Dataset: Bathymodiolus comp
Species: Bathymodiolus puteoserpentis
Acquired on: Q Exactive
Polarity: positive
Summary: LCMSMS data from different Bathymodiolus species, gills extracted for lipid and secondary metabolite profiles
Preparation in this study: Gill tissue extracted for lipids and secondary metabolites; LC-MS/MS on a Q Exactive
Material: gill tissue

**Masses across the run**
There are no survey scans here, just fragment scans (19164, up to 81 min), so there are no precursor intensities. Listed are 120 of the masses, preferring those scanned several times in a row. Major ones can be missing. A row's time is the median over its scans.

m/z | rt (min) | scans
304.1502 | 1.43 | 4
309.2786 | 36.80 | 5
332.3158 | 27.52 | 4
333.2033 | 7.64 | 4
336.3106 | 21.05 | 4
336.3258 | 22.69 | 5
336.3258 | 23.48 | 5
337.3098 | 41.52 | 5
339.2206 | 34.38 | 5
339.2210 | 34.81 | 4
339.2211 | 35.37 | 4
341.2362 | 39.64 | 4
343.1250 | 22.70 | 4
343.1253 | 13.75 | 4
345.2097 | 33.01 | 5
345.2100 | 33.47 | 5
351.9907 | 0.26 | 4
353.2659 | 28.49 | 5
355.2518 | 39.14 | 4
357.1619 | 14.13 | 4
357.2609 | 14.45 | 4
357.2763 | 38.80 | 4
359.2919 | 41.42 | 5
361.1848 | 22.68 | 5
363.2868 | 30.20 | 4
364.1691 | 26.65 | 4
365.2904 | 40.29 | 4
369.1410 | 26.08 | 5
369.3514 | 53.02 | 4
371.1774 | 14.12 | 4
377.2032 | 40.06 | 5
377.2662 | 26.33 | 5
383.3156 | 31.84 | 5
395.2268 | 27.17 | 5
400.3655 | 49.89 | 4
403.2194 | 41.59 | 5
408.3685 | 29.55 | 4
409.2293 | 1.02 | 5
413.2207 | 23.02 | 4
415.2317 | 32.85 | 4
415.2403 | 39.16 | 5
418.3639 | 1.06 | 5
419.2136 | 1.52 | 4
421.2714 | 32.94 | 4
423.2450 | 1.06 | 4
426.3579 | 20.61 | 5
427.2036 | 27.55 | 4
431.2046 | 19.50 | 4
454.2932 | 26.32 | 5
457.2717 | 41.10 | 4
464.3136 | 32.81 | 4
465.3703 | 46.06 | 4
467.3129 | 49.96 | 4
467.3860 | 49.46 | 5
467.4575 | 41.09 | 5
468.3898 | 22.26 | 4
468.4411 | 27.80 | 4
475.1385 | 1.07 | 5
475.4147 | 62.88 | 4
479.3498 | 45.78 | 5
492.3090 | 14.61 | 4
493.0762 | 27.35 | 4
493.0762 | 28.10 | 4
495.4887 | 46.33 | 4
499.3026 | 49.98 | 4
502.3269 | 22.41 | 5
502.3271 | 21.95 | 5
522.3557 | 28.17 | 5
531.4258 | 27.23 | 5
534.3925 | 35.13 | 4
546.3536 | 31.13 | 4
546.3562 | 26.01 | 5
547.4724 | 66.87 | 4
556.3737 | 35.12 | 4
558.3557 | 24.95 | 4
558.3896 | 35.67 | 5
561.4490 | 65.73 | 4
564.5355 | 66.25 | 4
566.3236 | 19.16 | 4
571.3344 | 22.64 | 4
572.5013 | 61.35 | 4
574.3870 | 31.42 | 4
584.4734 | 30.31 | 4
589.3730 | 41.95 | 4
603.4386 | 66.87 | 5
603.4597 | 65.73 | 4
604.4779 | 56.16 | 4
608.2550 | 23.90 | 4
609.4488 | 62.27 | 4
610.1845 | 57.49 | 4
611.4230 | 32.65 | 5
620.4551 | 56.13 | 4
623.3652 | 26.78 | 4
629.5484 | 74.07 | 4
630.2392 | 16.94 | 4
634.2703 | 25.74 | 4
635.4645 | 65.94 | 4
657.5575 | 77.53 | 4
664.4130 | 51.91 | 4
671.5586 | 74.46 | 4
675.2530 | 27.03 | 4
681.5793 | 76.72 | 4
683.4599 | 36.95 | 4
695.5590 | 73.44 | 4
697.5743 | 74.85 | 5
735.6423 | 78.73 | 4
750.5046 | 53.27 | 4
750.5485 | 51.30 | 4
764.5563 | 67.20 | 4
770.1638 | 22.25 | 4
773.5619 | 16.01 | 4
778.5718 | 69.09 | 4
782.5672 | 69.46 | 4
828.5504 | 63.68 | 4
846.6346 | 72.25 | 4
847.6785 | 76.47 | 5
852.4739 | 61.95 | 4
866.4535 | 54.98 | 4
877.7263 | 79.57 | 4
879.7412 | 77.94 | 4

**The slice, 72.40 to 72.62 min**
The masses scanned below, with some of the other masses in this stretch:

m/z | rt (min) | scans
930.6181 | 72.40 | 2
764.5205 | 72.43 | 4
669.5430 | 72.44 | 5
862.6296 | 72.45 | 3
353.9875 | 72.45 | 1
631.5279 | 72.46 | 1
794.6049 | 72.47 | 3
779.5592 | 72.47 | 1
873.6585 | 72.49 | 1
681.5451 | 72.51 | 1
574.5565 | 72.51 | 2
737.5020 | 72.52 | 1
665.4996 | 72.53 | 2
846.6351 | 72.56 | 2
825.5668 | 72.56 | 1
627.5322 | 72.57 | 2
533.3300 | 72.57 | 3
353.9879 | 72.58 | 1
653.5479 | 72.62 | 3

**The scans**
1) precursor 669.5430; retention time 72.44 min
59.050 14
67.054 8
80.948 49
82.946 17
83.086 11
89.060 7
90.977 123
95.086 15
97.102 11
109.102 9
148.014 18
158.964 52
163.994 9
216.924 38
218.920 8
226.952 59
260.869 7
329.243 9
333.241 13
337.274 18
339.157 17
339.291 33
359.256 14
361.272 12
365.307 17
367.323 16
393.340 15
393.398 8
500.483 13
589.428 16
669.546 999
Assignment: Tentative composition C41H74NaO5+.

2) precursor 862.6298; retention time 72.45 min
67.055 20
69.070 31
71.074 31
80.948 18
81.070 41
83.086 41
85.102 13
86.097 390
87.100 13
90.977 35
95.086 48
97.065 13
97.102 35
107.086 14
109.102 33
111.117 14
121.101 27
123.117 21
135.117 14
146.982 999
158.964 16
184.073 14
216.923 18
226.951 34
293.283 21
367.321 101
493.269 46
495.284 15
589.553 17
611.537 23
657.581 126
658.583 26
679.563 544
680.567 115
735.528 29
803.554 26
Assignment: Tentative composition C48H90NNaO8P+.
Peak assignments: 679.563: C43H76NaO4+; 657.581: C41H78NaO4+; 493.269: C25H43NaO6P+; 146.982: C2H5NaO4P+; 95.086: C7H11+; 86.097: C5H12N+; 83.086: C6H11+; 81.070: C6H9+

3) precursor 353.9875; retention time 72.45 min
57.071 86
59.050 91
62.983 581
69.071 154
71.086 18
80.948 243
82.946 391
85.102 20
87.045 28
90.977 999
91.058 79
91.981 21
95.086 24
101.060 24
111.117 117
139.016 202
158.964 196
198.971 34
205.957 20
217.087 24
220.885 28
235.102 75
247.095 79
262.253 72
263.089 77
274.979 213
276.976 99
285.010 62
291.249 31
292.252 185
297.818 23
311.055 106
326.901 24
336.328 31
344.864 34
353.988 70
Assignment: Reads as inorganic or metal-containing ion.

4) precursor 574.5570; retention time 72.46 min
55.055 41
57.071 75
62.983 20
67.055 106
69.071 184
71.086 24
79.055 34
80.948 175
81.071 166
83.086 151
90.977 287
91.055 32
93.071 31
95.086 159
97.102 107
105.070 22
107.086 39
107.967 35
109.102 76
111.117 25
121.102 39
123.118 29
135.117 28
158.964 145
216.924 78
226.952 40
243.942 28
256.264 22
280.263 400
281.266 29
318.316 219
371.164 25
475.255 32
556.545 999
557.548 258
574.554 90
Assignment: Tentative composition C38H72NO2+.
Peak assignments: 574.554: precursor; 556.545: C38H70NO+ (H2O lost); 318.316: C22H40N+; 280.263: C18H34NO+; 109.102: C8H13+; 97.102: C7H13+; 95.086: C7H11+; 83.086: C6H11+; 81.071: C6H9+; 69.071: C5H9+; 67.055: C5H7+; 57.071: C4H9+; 55.055: C4H7+

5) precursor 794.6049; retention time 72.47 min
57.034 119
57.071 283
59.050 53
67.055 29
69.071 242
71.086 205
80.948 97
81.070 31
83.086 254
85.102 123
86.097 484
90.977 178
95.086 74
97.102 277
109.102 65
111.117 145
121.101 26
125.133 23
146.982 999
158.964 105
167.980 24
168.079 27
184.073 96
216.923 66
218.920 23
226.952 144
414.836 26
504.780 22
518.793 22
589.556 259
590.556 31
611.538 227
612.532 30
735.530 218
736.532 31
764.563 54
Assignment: Tentative composition C46H85NO7P+. The call may need more than this one scan.
Peak assignments: 764.563: C44H79NO7P+ (C2H6 lost); 589.556: C39H73O3+; 184.073: C5H15NO4P+; 111.117: C8H15+; 109.102: C8H13+; 97.102: C7H13+; 95.086: C7H11+; 86.097: C5H12N+; 85.102: C6H13+; 83.086: C6H11+; 71.086: C5H11+; 69.071: C5H9+; 59.050: C3H7O+; 57.071: C4H9+; 57.034: C3H5O+

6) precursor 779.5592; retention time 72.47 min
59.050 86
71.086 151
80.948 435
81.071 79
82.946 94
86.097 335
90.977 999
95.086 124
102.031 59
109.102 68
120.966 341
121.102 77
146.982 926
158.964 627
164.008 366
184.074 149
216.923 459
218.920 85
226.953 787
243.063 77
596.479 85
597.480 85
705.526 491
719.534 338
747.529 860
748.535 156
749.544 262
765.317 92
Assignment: Small ions: 121.102 C9H13+, 109.102 C8H13+, 95.086 C7H11+, 86.097 C5H12N+, 81.071 C6H9+, 71.086 C5H11+, 59.050 C3H7O+. Formula: undetermined. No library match.

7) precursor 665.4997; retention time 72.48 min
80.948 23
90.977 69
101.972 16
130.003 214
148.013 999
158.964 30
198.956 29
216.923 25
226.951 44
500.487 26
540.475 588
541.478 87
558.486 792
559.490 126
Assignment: Ion C36H71N2NaO5P+, likely [M+Na]+ of C36H71N2O5P; structure open. This ion alone may not settle the call.
Peak assignments: 540.475: C34H63NNaO2+; 148.013: C2H8NNaO3P+

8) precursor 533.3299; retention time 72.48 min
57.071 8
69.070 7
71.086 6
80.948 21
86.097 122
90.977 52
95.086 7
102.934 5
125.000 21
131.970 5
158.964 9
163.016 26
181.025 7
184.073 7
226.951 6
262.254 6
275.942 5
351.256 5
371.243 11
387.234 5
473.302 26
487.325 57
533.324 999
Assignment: Small ions: 95.086 C7H11+, 86.097 C5H12N+, 71.086 C5H11+, 69.070 C5H9+. Formula: undetermined. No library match.

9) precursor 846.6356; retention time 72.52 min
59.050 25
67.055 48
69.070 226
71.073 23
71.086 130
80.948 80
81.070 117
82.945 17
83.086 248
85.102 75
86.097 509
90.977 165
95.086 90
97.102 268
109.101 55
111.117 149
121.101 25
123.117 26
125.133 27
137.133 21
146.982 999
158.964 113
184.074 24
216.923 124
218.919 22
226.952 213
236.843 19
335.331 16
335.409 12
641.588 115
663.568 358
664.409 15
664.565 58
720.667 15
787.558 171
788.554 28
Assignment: Likely the lipid PC O-40:4 (C48H90NO7P, [M+Na]+). This ion alone may not settle the call.
Peak assignments: 146.982: C2H5NaO4P+; 111.117: C8H15+; 109.101: C8H13+; 97.102: C7H13+; 95.086: C7H11+; 86.097: C5H12N+; 85.102: C6H13+; 83.086: C6H11+; 81.070: C6H9+; 71.086: C5H11+; 69.070: C5H9+; 67.055: C5H7+

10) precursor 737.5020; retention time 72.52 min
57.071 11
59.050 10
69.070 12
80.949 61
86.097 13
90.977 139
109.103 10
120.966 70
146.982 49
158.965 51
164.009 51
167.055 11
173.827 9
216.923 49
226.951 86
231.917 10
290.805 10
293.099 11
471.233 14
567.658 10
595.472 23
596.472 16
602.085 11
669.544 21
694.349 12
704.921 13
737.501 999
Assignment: Small ions: 86.097 C5H12N+, 69.070 C5H9+, 59.050 C3H7O+, 57.071 C4H9+. Formula: undetermined. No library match.

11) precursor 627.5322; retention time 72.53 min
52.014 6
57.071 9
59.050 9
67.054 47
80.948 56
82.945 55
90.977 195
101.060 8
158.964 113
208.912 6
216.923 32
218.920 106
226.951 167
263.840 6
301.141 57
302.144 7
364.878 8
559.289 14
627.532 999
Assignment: Reads as inorganic or metal-containing ion.

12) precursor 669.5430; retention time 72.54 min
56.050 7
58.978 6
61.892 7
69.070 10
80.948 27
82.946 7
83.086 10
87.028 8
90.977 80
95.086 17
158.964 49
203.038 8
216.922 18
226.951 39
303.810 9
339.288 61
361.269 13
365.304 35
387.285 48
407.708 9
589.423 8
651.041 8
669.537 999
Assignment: Small ions: 95.086 C7H11+, 83.086 C6H11+, 69.070 C5H9+. Formula: undetermined. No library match.

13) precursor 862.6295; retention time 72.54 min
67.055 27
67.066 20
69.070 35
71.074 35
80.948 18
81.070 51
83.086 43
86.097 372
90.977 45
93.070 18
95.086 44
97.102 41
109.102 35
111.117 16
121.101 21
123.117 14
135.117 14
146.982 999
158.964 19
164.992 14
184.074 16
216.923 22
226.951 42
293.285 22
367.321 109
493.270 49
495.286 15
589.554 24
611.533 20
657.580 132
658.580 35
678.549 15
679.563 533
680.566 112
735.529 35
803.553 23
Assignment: Tentative composition C48H90NNaO8P+.
Peak assignments: 679.563: C43H76NaO4+; 657.580: C41H78NaO4+; 493.270: C25H43NaO6P+; 367.321: C23H43O3+; 146.982: C2H5NaO4P+; 97.102: C7H13+; 95.086: C7H11+; 86.097: C5H12N+; 83.086: C6H11+; 81.070: C6H9+

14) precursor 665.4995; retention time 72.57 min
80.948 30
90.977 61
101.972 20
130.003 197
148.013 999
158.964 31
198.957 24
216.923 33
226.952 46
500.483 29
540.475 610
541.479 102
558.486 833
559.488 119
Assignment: Ion C36H71N2NaO5P+, likely [M+Na]+ of C36H71N2O5P; structure open. This ion alone may not settle the call.
Peak assignments: 540.475: C34H63NNaO2+; 148.013: C2H8NNaO3P+

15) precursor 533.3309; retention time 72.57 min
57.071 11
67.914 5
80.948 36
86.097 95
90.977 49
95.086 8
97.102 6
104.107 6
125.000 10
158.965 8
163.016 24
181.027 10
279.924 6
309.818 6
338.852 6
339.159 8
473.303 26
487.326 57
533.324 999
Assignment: Neutral losses: CH2O2 to 487.326. Small ions: 104.107 C5H14NO+, 97.102 C7H13+, 95.086 C7H11+, 86.097 C5H12N+. Often a marker: 86.097 (leucine or isoleucine immonium); isomers are possible. Formula: undetermined. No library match.

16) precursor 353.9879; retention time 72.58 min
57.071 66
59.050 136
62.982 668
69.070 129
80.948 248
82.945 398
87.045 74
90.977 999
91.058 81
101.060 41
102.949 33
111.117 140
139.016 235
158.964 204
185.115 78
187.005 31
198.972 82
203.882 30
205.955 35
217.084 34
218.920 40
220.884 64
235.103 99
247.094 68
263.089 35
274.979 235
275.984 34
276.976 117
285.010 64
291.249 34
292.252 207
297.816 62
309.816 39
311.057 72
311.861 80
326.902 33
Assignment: Reads as inorganic or metal-containing ion.

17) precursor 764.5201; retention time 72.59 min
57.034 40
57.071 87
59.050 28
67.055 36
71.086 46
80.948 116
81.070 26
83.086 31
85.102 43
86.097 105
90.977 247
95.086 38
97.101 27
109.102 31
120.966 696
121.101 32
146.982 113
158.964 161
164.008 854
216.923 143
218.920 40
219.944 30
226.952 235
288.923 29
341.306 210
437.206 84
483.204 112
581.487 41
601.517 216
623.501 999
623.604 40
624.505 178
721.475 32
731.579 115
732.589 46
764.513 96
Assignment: Ion C41H76NNaO8P+, likely [M+Na]+ of C41H76NO8P; structure open. Class: Glycerophospholipids.
Peak assignments: 623.501: C39H68NaO4+; 601.517: C37H70NaO4+; 341.306: C21H41O3+; 164.008: C2H8NNaO4P+; 146.982: C2H5NaO4P+; 86.097: C5H12N+; 85.102: C6H13+; 71.086: C5H11+; 57.071: C4H9+

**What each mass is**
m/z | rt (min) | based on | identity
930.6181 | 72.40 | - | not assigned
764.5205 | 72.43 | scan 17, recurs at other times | probably C41H76NO8P [M+Na]+ (perhaps background, or a peak's tail)
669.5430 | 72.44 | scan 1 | tentatively C41H74NaO5+
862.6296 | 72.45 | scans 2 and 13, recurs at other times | tentatively C48H90NNaO8P+ (perhaps background, or a peak's tail)
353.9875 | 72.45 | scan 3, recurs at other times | probably an inorganic or metal-containing ion (perhaps background, or a peak's tail)
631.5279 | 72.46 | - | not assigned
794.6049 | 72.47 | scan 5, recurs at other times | tentatively C46H85NO7P+ (perhaps background, or a peak's tail)
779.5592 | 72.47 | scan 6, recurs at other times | not assigned (perhaps background, or a peak's tail)
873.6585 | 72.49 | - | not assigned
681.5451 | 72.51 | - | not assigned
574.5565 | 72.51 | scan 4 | tentatively C38H72NO2+
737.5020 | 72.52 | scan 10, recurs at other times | not assigned (perhaps background, or a peak's tail)
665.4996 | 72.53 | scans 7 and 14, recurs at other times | probably C36H71N2O5P [M+Na]+ (perhaps background, or a peak's tail)
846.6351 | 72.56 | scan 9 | likely PC O-40:4, C48H90NO7P [M+Na]+
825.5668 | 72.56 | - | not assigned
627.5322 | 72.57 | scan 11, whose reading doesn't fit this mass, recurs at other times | not assigned (perhaps background, or a peak's tail)
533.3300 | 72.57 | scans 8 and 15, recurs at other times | not assigned (perhaps background, or a peak's tail)
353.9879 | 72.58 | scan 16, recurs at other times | probably an inorganic or metal-containing ion (perhaps background, or a peak's tail)
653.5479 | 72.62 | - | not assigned